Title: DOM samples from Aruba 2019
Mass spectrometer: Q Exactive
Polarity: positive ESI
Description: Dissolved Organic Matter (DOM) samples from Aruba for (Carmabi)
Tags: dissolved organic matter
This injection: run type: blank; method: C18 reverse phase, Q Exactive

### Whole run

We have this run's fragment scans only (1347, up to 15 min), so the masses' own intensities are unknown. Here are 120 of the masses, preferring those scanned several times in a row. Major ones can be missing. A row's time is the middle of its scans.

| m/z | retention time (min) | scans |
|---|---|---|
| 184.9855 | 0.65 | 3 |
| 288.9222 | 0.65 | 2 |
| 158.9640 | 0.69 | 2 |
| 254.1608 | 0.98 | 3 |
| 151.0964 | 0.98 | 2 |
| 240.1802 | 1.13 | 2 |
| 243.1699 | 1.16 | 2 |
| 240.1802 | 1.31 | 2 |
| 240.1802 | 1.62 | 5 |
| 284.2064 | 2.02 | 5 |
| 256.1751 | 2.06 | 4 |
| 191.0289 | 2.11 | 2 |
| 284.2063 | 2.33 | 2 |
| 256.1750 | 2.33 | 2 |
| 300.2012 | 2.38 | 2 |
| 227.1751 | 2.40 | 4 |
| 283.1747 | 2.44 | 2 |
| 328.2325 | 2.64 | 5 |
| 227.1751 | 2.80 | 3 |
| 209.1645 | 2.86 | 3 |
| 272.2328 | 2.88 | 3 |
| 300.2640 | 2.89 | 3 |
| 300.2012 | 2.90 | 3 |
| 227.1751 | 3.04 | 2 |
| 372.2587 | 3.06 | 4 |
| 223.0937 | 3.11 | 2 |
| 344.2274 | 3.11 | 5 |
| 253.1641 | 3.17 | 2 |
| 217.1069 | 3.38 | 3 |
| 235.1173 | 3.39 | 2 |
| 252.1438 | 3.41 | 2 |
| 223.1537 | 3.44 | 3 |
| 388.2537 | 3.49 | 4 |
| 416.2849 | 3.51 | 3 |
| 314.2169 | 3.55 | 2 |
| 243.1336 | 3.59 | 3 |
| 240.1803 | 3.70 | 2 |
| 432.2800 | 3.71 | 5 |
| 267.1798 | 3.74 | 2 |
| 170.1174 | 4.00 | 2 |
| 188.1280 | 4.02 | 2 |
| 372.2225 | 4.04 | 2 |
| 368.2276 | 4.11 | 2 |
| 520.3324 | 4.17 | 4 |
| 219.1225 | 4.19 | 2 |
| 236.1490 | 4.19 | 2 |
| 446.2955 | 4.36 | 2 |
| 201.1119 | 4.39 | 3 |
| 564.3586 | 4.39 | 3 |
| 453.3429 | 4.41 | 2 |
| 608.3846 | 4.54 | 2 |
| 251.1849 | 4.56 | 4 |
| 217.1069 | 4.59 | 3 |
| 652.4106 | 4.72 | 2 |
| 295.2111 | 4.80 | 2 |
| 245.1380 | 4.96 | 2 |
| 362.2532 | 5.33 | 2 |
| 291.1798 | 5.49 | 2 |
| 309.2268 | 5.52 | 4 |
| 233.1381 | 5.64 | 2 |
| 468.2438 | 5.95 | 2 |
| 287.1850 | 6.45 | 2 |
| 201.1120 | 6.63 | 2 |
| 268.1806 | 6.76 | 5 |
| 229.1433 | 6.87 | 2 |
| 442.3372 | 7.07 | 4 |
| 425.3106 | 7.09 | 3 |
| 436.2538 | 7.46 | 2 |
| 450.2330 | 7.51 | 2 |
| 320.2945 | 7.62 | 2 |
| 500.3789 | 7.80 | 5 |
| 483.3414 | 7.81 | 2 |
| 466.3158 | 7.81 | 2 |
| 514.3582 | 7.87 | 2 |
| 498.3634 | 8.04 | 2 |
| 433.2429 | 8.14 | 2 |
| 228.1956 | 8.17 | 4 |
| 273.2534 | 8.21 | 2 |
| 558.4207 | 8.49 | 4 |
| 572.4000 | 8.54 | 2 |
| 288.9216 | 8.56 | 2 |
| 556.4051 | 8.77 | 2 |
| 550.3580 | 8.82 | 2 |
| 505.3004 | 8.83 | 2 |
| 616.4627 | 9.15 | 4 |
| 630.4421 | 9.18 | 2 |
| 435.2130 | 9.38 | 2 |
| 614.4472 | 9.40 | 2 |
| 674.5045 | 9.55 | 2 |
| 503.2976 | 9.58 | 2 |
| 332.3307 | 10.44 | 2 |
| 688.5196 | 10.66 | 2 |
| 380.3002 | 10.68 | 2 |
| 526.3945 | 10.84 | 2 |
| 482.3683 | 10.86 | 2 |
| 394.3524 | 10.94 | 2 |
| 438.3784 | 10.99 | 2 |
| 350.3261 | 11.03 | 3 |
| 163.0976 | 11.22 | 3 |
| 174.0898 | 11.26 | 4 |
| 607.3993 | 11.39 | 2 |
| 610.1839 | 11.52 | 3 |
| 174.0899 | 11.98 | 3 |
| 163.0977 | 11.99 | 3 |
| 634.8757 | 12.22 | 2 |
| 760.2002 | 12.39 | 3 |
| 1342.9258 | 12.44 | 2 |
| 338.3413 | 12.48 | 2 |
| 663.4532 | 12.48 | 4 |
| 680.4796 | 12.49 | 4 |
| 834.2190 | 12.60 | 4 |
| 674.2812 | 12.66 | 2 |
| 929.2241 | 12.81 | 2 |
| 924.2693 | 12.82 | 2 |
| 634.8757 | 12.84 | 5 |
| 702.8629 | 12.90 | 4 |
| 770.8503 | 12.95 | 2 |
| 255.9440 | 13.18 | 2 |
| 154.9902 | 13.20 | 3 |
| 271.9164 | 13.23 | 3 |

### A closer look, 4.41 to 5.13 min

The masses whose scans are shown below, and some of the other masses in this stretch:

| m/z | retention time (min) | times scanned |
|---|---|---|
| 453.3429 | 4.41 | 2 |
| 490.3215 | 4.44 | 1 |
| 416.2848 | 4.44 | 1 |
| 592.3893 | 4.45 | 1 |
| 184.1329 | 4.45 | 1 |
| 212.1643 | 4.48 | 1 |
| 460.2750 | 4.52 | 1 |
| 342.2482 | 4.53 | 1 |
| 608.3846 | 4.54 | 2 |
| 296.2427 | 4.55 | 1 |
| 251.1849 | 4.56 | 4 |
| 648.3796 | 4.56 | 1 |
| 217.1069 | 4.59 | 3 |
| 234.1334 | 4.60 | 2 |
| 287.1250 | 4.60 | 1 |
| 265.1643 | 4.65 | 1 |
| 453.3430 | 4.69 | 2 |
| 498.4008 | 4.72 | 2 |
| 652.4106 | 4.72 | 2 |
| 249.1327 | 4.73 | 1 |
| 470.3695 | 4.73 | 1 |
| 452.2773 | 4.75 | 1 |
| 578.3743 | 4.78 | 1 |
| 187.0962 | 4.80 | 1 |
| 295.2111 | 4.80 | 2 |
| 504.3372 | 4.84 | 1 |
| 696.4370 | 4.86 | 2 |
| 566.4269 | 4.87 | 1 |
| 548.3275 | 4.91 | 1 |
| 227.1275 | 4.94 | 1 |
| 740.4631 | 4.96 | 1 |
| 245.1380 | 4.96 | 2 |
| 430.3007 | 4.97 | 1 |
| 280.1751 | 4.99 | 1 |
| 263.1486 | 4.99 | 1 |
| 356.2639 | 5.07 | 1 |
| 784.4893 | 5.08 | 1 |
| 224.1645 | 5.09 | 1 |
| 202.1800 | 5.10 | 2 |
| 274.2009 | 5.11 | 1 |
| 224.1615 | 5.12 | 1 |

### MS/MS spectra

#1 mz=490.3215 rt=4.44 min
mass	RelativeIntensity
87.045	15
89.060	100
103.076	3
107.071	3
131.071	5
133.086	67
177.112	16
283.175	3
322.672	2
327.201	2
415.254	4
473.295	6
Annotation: Likely COCCOCCOCCOCCOCCOCCOCCOCCOCCOCCO (C21H44O11, [M+NH4]+).
Chance of each structure for C21H44O11 [M+NH4]+:
COCCOCCOCCOCCOCCOCCOCCOCCOCCOCCO (72%)
not listed (28%)
Assigned peaks:
473.295 C21H45O11+ loss of NH3
177.112 C8H17O4+
133.086 C6H13O3+
131.071 C6H11O3+
89.060 C4H9O2+
87.045 C4H7O2+

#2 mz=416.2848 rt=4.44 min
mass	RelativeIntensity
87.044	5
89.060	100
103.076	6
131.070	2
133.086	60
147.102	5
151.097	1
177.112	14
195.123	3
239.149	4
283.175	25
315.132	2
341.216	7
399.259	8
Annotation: Ion C18H42NO9+, likely [M+NH4]+ of C18H38O9; structure open. Likely class: Organooxygen compounds.
Chance of each structure for C18H38O9 [M+NH4]+:
3,6,9,12,15,18,21,24-octaoxahexacosan-1-ol, CCOCCOCCOCCOCCOCCOCCOCCOCCO (23%)
not listed (77%)
Assigned peaks:
399.259 C18H39O9+ loss of NH3
283.175 C12H27O7+ loss of C6H15NO2
177.112 C8H17O4+
147.102 C7H15O3+
133.086 C6H13O3+
103.076 C5H11O2+
89.060 C4H9O2+
87.044 C4H7O2+

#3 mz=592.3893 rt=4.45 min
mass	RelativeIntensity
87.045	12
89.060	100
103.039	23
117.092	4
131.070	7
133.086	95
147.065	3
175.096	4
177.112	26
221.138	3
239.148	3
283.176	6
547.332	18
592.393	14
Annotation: Ion C26H58NO13+, likely [M+NH4]+ of C26H54O13; structure open. Likely class: Organooxygen compounds.
Chance of each structure for C26H54O13 [M+NH4]+:
CCOCCOCCOCCOCCOCCOCCOCCOCCOCCOCCOCCOCCO (43%)
OCCOCCOCCOCCOCCOCCCCOCCOCCOCCOCCOCCOCCO (5%)
not listed (52%)
Assigned peaks:
592.393 C26H58NO13+ precursor
547.332 C24H51O13+ loss of C2H7N
283.176 C12H27O7+
177.112 C8H17O4+
133.086 C6H13O3+
131.070 C6H11O3+
117.092 C6H13O2+
103.039 C4H7O3+
89.060 C4H9O2+
87.045 C4H7O2+

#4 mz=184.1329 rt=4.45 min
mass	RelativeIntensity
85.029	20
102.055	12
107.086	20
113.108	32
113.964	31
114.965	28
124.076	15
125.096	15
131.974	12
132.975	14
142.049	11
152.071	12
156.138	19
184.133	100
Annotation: Best ion formula, uncertain: C10H18NO2+.

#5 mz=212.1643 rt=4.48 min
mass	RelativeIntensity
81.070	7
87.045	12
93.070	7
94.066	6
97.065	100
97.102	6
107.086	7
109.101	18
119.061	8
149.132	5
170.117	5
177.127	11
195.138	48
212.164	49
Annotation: The ion is C12H22NO2+.
Assigned peaks:
212.164 C12H22NO2+ precursor
195.138 C12H19O2+ loss of NH3
177.127 C12H17O+ loss of H2O + NH3
170.117 C9H16NO2+ loss of C3H6
149.132 C11H17+ loss of CH5NO2
109.101 C8H13+ loss of C4H9NO2
107.086 C8H11+ loss of C4H11NO2
97.102 C7H13+ loss of C5H9NO2
97.065 C6H9O+ loss of C6H13NO
94.066 C6H8N+ loss of C6H14O2
93.070 C7H9+ loss of C5H13NO2
87.045 C4H7O2+ loss of C8H15N
81.070 C6H9+ loss of C6H13NO2

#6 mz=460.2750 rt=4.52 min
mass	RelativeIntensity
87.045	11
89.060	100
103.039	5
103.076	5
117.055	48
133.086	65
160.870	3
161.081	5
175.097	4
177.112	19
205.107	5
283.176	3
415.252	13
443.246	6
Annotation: Likely COC(=O)COCCOCCOCCOCCOCCOCCOCCOCCO (C19H38O11, [M+NH4]+). Likely class: Carboxylic acids and derivatives.
Chance of each structure for C19H38O11 [M+NH4]+:
COC(=O)COCCOCCOCCOCCOCCOCCOCCOCCO (72%)
O=C(O)CCOCCOCCOCCOCCOCCOCCOCCOCCO (5%)
not listed (23%)
Assigned peaks:
205.107 C9H17O5+
177.112 C8H17O4+
161.081 C7H13O4+
133.086 C6H13O3+
117.055 C5H9O3+
103.076 C5H11O2+
103.039 C4H7O3+
89.060 C4H9O2+
87.045 C4H7O2+

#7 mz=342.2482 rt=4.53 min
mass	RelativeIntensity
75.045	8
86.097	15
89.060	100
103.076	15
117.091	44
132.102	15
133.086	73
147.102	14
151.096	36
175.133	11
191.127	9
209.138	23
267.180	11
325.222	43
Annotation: Ion C15H36NO7+, likely [M+NH4]+ of C15H32O7; structure open. Likely class: Organooxygen compounds.
Chance of each structure for C15H32O7 [M+NH4]+:
OCCCOCCCOCCCOCCOCCOCCO (in silico) (6%)
CC(O)COC(C)COC(C)COCCOCCOCCO (in silico) (4%)
CC(CO)OCC(C)OCC(C)OCCOCCOCCO (in silico) (4%)
not listed (86%)
Assigned peaks:
325.222 C15H33O7+ loss of NH3
267.180 C12H27O6+ loss of C3H9NO
209.138 C9H21O5+ loss of C6H15NO2
175.133 C9H19O3+
151.096 C6H15O4+ loss of C9H21NO3
147.102 C7H15O3+
133.086 C6H13O3+
117.091 C6H13O2+
103.076 C5H11O2+
89.060 C4H9O2+
75.045 C3H7O2+

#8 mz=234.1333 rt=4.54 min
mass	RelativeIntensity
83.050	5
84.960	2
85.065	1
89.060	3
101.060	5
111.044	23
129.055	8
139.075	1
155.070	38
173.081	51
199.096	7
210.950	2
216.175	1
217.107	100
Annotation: The ion is C10H20NO5+.
Assigned peaks:
217.107 C10H17O5+ loss of NH3
199.096 C10H15O4+ loss of H2O + NH3
173.081 C8H13O4+ loss of C2H7NO
155.070 C8H11O3+
129.055 C6H9O3+ loss of C4H11NO2
111.044 C6H7O2+
101.060 C5H9O2+ loss of C5H11NO3
83.050 C5H7O+ loss of C5H13NO4

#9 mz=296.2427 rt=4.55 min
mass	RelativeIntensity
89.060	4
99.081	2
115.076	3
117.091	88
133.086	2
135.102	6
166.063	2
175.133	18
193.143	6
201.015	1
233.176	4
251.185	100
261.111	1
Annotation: [M+NH4]+ of C14H30O5; best candidate, uncertain: CCOCC(C)OCC(C)OCC(C)OCC(C)O. Likely class: Organooxygen compounds.
Chance of each structure for C14H30O5 [M+NH4]+:
CCOCC(C)OCC(C)OCC(C)OCC(C)O (62%)
2-[2-[2-(2-ethoxypropoxy)propoxy]propoxy]propan-1-ol, CCOC(C)COC(C)COC(C)COC(C)CO (6%)
not listed (32%)
Assigned peaks:
251.185 C12H27O5+ loss of C2H7N
193.143 C9H21O4+ loss of C5H13NO
135.102 C6H15O3+ loss of C8H19NO2
117.091 C6H13O2+
89.060 C4H9O2+

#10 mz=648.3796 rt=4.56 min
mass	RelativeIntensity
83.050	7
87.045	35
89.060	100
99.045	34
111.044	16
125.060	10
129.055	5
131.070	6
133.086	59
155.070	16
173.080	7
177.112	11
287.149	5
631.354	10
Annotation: Ion C28H58NO15+, likely [M+NH4]+ of C28H54O15; structure open.
Chance of each structure for C28H54O15 [M+NH4]+:
OCCOCCOCCOCCOCCOCCOC1COC2C(OCCOCCOCCOCCOCCO)COC12 (in silico) (14%)
not listed (86%)
Assigned peaks:
631.354 C28H55O15+ loss of NH3
287.149 C14H23O6+
177.112 C8H17O4+
173.080 C8H13O4+
155.070 C8H11O3+
133.086 C6H13O3+
131.070 C6H11O3+
129.055 C6H9O3+
125.060 C7H9O2+
111.044 C6H7O2+
99.045 C5H7O2+
89.060 C4H9O2+
87.045 C4H7O2+
83.050 C5H7O+

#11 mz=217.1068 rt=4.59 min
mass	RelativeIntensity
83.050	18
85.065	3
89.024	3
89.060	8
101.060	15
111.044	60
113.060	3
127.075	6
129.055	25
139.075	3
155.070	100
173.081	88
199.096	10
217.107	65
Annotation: The ion is C10H17O5+.
Assigned peaks:
217.107 C10H17O5+ precursor
199.096 C10H15O4+ loss of H2O
173.081 C8H13O4+ loss of C2H4O
155.070 C8H11O3+ loss of C2H6O2
129.055 C6H9O3+ loss of C4H8O2
127.075 C7H11O2+ loss of C3H6O3
111.044 C6H7O2+ loss of C4H10O3
101.060 C5H9O2+ loss of C5H8O3
89.060 C4H9O2+ loss of C6H8O3
83.050 C5H7O+ loss of C5H10O4

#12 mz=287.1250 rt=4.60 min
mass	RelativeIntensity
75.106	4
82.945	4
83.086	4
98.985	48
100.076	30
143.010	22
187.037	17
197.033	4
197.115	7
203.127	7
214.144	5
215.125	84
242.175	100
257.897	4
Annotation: Best ion formula, uncertain: C15H20NaO4+. This ion alone may not settle the call.

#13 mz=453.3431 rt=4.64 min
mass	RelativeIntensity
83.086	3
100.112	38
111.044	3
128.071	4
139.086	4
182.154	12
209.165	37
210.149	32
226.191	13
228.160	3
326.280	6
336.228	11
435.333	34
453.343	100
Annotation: The ion is C24H45N4O4+. Likely class: Lactams.
Assigned peaks:
453.343 C24H45N4O4+ precursor
435.333 C24H43N4O3+ loss of H2O
336.228 C18H30N3O3+ loss of C6H15NO
326.280 C18H36N3O2+ loss of C6H9NO2
228.160 C12H22NO3+
226.191 C12H24N3O+
210.149 C12H20NO2+
209.165 C12H21N2O+
182.154 C11H20NO+
139.086 C7H11N2O+
128.071 C6H10NO2+
111.044 C6H7O2+
100.112 C6H14N+
83.086 C6H11+

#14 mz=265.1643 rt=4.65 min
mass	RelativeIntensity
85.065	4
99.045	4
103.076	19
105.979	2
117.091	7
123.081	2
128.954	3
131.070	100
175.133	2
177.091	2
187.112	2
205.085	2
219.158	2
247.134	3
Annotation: Ion C12H25O6+, likely [M+H]+ of C12H24O6; structure open.
Chance of each structure for C12H24O6 [M+H]+:
CC(O)COC(C)COC(C)COC(C)C(=O)O (in silico) (15%)
2-[2-(2-hydroxypropoxy)propoxy]propyl 2-hydroxypropanoate, CC(O)COC(C)COC(C)COC(=O)C(C)O (5%)
18-Crown-6, C1COCCOCCOCCOCCOCCO1 (3%)
not listed (77%)
Assigned peaks:
131.070 C6H11O3+ loss of C6H14O3
117.091 C6H13O2+ loss of C6H12O4
103.076 C5H11O2+ loss of C7H14O4
85.065 C5H9O+ loss of C7H16O5

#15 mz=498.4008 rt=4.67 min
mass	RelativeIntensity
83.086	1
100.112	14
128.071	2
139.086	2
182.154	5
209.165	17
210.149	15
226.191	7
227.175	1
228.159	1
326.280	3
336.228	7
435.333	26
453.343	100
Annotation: Precursor loses C2H7N to 453.343. By mass alone: 100.112 C6H14N+.

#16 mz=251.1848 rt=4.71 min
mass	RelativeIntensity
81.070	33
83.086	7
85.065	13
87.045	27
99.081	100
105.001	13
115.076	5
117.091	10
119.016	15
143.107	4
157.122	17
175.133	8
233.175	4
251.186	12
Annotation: Ion C12H27O5+, likely [M+H]+ of C12H26O5; structure open. Likely class: Organooxygen compounds.
Chance of each structure for C12H26O5 [M+H]+:
2,2'-(Oxydimethanediyl)bis(2-ethylpropane-1,3-diol), CCC(CO)(CO)COCC(CC)(CO)CO (6%)
CCC(CO)(COCC(C)O)COCC(C)O (in silico) (6%)
not listed (88%)
Assigned peaks:
251.186 C12H27O5+ precursor
233.175 C12H25O4+ loss of H2O
175.133 C9H19O3+ loss of C3H8O2
157.122 C9H17O2+
117.091 C6H13O2+ loss of C6H14O3
115.076 C6H11O2+
99.081 C6H11O+
87.045 C4H7O2+
85.065 C5H9O+
83.086 C6H11+
81.070 C6H9+

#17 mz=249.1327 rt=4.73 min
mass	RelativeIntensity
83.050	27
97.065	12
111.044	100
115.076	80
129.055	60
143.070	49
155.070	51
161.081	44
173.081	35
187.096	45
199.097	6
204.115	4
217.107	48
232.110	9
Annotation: Ion C11H21O6+, likely [M+H]+ of C11H20O6; structure open.
Chance of each structure for C11H20O6 [M+H]+:
6-O-[2-(2-hydroxyethoxy)ethyl] 1-O-methyl hexanedioate, COC(=O)CCCCC(=O)OCCOCCO (in silico) (13%)
O=C(O)CCCCCC(=O)OCCOCCO (in silico) (4%)
not listed (83%)
Assigned peaks:
217.107 C10H17O5+ loss of CH4O
199.097 C10H15O4+
187.096 C9H15O4+ loss of C2H6O2
173.081 C8H13O4+ loss of C3H8O2
161.081 C7H13O4+ loss of C4H8O2
155.070 C8H11O3+
143.070 C7H11O3+ loss of C4H10O3
129.055 C6H9O3+ loss of C5H12O3
115.076 C6H11O2+ loss of C5H10O4
111.044 C6H7O2+
97.065 C6H9O+ loss of C5H12O5
83.050 C5H7O+ loss of C6H14O5

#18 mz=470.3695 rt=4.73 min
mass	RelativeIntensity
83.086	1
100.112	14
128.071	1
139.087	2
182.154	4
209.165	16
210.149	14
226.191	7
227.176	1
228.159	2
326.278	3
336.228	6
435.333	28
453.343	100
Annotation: [M+NH4]+ of C24H44N4O4; best candidate, uncertain: O=C1CCCCC(=O)NCCCCCCNC(=O)CCCCC(=O)NCCCCCCN1. Likely class: Lactams.
Chance of each structure for C24H44N4O4 [M+NH4]+:
O=C1CCCCC(=O)NCCCCCCNC(=O)CCCCC(=O)NCCCCCCN1 (68%)
not listed (32%)
Assigned peaks:
453.343 C24H45N4O4+ loss of NH3
435.333 C24H43N4O3+ loss of H2O + NH3
226.191 C12H24N3O+
210.149 C12H20NO2+
209.165 C12H21N2O+
182.154 C11H20NO+
100.112 C6H14N+

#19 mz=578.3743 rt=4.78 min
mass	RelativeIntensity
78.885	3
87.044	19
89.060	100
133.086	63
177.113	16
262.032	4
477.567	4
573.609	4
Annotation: Ion C25H56NO13+, likely [M+NH4]+ of C25H52O13; structure open.
Chance of each structure for C25H52O13 [M+NH4]+:
COCCOCCOCCOCCOCCOCCOCCOCCOCCOCCOCCOCCO (19%)
CC(O)COCCOCCOCCOCCOCCOCCOCCOCCOCCOCCOCCO (11%)
not listed (70%)
Assigned peaks:
177.113 C8H17O4+
133.086 C6H13O3+
89.060 C4H9O2+
87.044 C4H7O2+

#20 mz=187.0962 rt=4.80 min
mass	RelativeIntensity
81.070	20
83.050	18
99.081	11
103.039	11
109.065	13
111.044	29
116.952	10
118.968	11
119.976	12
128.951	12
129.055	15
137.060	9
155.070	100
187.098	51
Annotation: The ion is C9H15O4+.
Assigned peaks:
187.098 C9H15O4+ precursor
155.070 C8H11O3+ loss of CH4O
137.060 C8H9O2+
129.055 C6H9O3+ loss of C3H6O
111.044 C6H7O2+ loss of C3H8O2
109.065 C7H9O+ loss of C2H6O3
103.039 C4H7O3+ loss of C5H8O
99.081 C6H11O+ loss of C3H4O3
83.050 C5H7O+ loss of C4H8O3
81.070 C6H9+ loss of C3H6O4

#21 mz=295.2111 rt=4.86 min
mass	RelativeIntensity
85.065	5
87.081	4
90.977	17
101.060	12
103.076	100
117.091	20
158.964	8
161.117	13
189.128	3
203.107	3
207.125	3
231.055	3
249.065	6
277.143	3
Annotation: Ion C14H31O6+, likely [M+H]+ of C14H30O6; structure open.
Chance of each structure for C14H30O6 [M+H]+:
CC(O)COC(C)COC(C)COC(C)COCCO (in silico) (7%)
OCCCOCCCOCCCOCCCOCCO (in silico) (6%)
not listed (87%)
Assigned peaks:
161.117 C8H17O3+ loss of C6H14O3
117.091 C6H13O2+ loss of C8H18O4
103.076 C5H11O2+ loss of C9H20O4
101.060 C5H9O2+
85.065 C5H9O+

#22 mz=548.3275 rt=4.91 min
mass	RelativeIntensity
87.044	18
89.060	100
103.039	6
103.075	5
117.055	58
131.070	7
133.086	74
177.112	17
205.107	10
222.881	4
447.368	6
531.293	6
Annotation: Ion C23H50NO13+, likely [M+NH4]+ of C23H46O13; structure open. Likely class: Carboxylic acids and derivatives.
Chance of each structure for C23H46O13 [M+NH4]+:
O=C(O)CCOCCOCCOCCOCCOCCOCCOCCOCCOCCOCCO (20%)
COC(=O)COCCOCCOCCOCCOCCOCCOCCOCCOCCOCCO (12%)
O=COCCOCCOCCOCCOCCOCCOCCOCCOCCOCCOCCO (in silico) (11%)
not listed (57%)
Assigned peaks:
205.107 C9H17O5+
177.112 C8H17O4+
133.086 C6H13O3+
131.070 C6H11O3+
117.055 C5H9O3+
103.075 C5H11O2+
103.039 C4H7O3+
89.060 C4H9O2+
87.044 C4H7O2+

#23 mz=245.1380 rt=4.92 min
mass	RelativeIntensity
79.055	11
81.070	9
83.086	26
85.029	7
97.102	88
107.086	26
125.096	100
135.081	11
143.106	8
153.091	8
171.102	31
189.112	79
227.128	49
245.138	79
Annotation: The ion is C12H21O5+.
Assigned peaks:
245.138 C12H21O5+ precursor
227.128 C12H19O4+ loss of H2O
189.112 C9H17O4+ loss of C3H4O
171.102 C9H15O3+ loss of C3H6O2
153.091 C9H13O2+ loss of C3H8O3
143.106 C8H15O2+ loss of C4H6O3
135.081 C9H11O+
125.096 C8H13O+ loss of C4H8O4
107.086 C8H11+ loss of C4H10O5
97.102 C7H13+ loss of C5H8O5
85.029 C4H5O2+ loss of C8H16O3
83.086 C6H11+ loss of C6H10O5
81.070 C6H9+ loss of C6H12O5
79.055 C6H7+ loss of C6H14O5

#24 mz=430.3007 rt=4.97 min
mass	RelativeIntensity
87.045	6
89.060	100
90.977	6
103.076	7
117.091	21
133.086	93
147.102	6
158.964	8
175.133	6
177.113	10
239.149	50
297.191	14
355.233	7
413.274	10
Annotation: Ion C19H44NO9+, likely [M+NH4]+ of C19H40O9; structure open. Likely class: Organooxygen compounds.
Assigned peaks:
413.274 C19H41O9+ loss of NH3
355.233 C16H35O8+ loss of C3H9NO
297.191 C13H29O7+ loss of C6H15NO2
239.149 C10H23O6+ loss of C9H21NO3
177.113 C8H17O4+
175.133 C9H19O3+
147.102 C7H15O3+
133.086 C6H13O3+
117.091 C6H13O2+
103.076 C5H11O2+
89.060 C4H9O2+
87.045 C4H7O2+

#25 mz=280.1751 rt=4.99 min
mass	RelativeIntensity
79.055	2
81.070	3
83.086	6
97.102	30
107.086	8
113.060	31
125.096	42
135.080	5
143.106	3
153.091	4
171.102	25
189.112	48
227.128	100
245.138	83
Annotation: Ion C12H26NO6+, likely [M+NH4]+ of C12H22O6; structure open.
Assigned peaks:
245.138 C12H21O5+ loss of H2O + NH3
227.128 C12H19O4+ loss of 2 H2O + NH3
189.112 C9H17O4+ loss of C3H9NO2
171.102 C9H15O3+
153.091 C9H13O2+
135.080 C9H11O+
125.096 C8H13O+
113.060 C6H9O2+
107.086 C8H11+
97.102 C7H13+ loss of C5H13NO6
83.086 C6H11+ loss of C6H15NO6

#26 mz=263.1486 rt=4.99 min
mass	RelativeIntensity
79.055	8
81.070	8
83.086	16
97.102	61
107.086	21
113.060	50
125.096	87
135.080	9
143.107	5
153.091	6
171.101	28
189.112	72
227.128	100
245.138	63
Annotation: Comes out with scan 25, and together they fit one molecule, C12H22O6, as [M+NH4]+ there and [M+H]+ here. Probably MG 9:1;O2, C12H22O6, as [M+H]+.
Assigned peaks:
245.138 C12H21O5+ loss of H2O
227.128 C12H19O4+ loss of 2 H2O
189.112 C9H17O4+ loss of C3H6O2
171.101 C9H15O3+ loss of C3H8O3
153.091 C9H13O2+
143.107 C8H15O2+ loss of C4H8O4
135.080 C9H11O+
125.096 C8H13O+ loss of C4H10O5
113.060 C6H9O2+ loss of C6H14O4
107.086 C8H11+
97.102 C7H13+ loss of C5H10O6
83.086 C6H11+ loss of C6H12O6
81.070 C6H9+ loss of C6H14O6
79.055 C6H7+

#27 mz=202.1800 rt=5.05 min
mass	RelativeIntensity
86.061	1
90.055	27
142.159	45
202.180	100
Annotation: Ion C11H24NO2+, likely [M+H]+ of C11H23NO2; structure open. Likely class: Carboxylic acids and derivatives.
Assigned peaks:
202.180 C11H24NO2+ precursor
142.159 C9H20N+ loss of C2H4O2
90.055 C3H8NO2+ loss of C8H16

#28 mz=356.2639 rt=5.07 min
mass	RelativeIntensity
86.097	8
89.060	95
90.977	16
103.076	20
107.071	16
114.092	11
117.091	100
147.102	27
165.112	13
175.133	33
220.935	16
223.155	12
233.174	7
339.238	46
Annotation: Ion C16H38NO7+, likely [M+NH4]+ of C16H34O7; structure open.
Chance of each structure for C16H34O7 [M+NH4]+:
CC(CO)OCC(C)OCC(C)OCC(C)OCCOCCO (in silico) (14%)
CC(O)COC(C)COC(C)COC(C)COCCOCCO (11%)
OCCCOCCCOCCCOCCCOCCOCCO (in silico) (3%)
not listed (72%)
Assigned peaks:
339.238 C16H35O7+ loss of NH3
223.155 C10H23O5+ loss of C6H15NO2
175.133 C9H19O3+
165.112 C7H17O4+ loss of C9H21NO3
147.102 C7H15O3+
117.091 C6H13O2+
107.071 C4H11O3+
103.076 C5H11O2+
89.060 C4H9O2+

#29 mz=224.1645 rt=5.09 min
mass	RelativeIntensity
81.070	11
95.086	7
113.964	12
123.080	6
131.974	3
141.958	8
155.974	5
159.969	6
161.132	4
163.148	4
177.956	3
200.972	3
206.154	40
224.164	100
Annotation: The ion is C13H22NO2+.
Assigned peaks:
224.164 C13H22NO2+ precursor
206.154 C13H20NO+ loss of H2O
163.148 C12H19+ loss of CH3NO2
161.132 C12H17+ loss of CH5NO2
123.080 C8H11O+ loss of C5H11NO
95.086 C7H11+ loss of C6H11NO2
81.070 C6H9+ loss of C7H13NO2

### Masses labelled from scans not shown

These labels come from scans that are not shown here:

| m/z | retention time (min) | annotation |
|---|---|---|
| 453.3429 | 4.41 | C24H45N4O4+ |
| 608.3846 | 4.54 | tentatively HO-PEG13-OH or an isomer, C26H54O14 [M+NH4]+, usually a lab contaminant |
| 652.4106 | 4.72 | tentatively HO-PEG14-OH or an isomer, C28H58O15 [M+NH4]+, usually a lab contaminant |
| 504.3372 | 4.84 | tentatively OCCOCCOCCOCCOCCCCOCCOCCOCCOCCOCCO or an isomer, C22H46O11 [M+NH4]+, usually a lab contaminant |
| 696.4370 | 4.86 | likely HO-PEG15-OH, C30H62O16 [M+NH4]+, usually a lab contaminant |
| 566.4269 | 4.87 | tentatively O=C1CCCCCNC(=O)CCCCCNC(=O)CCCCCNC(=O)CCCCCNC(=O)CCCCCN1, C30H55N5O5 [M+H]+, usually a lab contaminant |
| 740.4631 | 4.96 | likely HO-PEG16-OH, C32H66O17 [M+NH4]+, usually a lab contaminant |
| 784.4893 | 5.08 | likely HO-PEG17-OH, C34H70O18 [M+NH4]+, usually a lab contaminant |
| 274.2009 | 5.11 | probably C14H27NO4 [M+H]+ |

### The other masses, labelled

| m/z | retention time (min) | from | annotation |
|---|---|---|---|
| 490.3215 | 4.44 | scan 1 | likely COCCOCCOCCOCCOCCOCCOCCOCCOCCOCCO, C21H44O11 [M+NH4]+, usually a lab contaminant |
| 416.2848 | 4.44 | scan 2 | probably C18H38O9 [M+NH4]+, in a PEG-type series, so probably a contaminant |
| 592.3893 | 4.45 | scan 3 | probably C26H54O13 [M+NH4]+ |
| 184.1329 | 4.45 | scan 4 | tentatively C10H18NO2+ |
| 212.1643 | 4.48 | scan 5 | C12H22NO2+ |
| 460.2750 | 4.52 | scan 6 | likely COC(=O)COCCOCCOCCOCCOCCOCCOCCOCCO, C19H38O11 [M+NH4]+, usually a lab contaminant |
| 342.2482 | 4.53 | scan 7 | probably C15H32O7 [M+NH4]+ |
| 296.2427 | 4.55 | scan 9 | tentatively CCOCC(C)OCC(C)OCC(C)OCC(C)O, C14H30O5 [M+NH4]+, usually a lab contaminant |
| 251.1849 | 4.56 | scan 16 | probably C12H26O5 [M+H]+ |
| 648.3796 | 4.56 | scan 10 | probably C28H54O15 [M+NH4]+, in a PEG-type series, so probably a contaminant |
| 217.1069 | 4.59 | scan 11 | C10H17O5+ |
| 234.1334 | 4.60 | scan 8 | C10H20NO5+ |
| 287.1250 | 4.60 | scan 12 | tentatively C15H20NaO4+ |
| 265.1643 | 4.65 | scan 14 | probably C12H24O6 [M+H]+ |
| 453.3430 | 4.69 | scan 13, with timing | probably [M+H]+ of the molecule that gives 470.3695 (tentatively O=C1CCCCC(=O)NCCCCCCNC(=O)CCCCC(=O)NCCCCCCN1), usually a lab contaminant |
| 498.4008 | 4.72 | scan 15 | no label |
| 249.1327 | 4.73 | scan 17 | probably C11H20O6 [M+H]+ |
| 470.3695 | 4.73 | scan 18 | tentatively O=C1CCCCC(=O)NCCCCCCNC(=O)CCCCC(=O)NCCCCCCN1, C24H44N4O4 [M+NH4]+, usually a lab contaminant |
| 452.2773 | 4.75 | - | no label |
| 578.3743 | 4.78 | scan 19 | probably C25H52O13 [M+NH4]+ |
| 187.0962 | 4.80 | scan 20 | C9H15O4+ |
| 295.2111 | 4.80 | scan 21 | probably C14H30O6 [M+H]+ |
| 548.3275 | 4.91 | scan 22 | probably C23H46O13 [M+NH4]+ |
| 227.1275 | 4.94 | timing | probably [M+H-2H2O]+ of the molecule that gives 263.1486 (likely MG 9:1;O2) |
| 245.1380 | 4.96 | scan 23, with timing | probably [M+H-H2O]+ of the molecule that gives 263.1486 (likely MG 9:1;O2) |
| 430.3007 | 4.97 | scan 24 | probably C19H40O9 [M+NH4]+ |
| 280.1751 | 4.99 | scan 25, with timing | probably [M+NH4]+ of the molecule that gives 263.1486 (likely MG 9:1;O2) |
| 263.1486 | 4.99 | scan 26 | likely MG 9:1;O2, C12H22O6 [M+H]+ |
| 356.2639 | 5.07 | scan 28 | probably C16H34O7 [M+NH4]+ |
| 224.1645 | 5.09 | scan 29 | C13H22NO2+ |
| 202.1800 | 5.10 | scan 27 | probably C11H23NO2 [M+H]+ |
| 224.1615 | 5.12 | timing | probably [M+Na]+ of the molecule that gives 202.1800 (C11H23NO2) |

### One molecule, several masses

- At 4.73 min, 2 masses probably come from one molecule, tentatively O=C1CCCCC(=O)NCCCCCCNC(=O)CCCCC(=O)NCCCCCCN1 (C24H44N4O4), usually a lab contaminant: 470.3695 [M+NH4]+ and 453.3430 [M+H]+.
- At 4.99 min, 4 masses probably come from one molecule, likely MG 9:1;O2 (C12H22O6): 263.1486 [M+H]+, 280.1751 [M+NH4]+, 245.1380 [M+H-H2O]+ and 227.1275 [M+H-2H2O]+.
- At 5.10 min, 2 masses probably come from one molecule, C11H23NO2: 202.1800 [M+H]+ and 224.1615 [M+Na]+.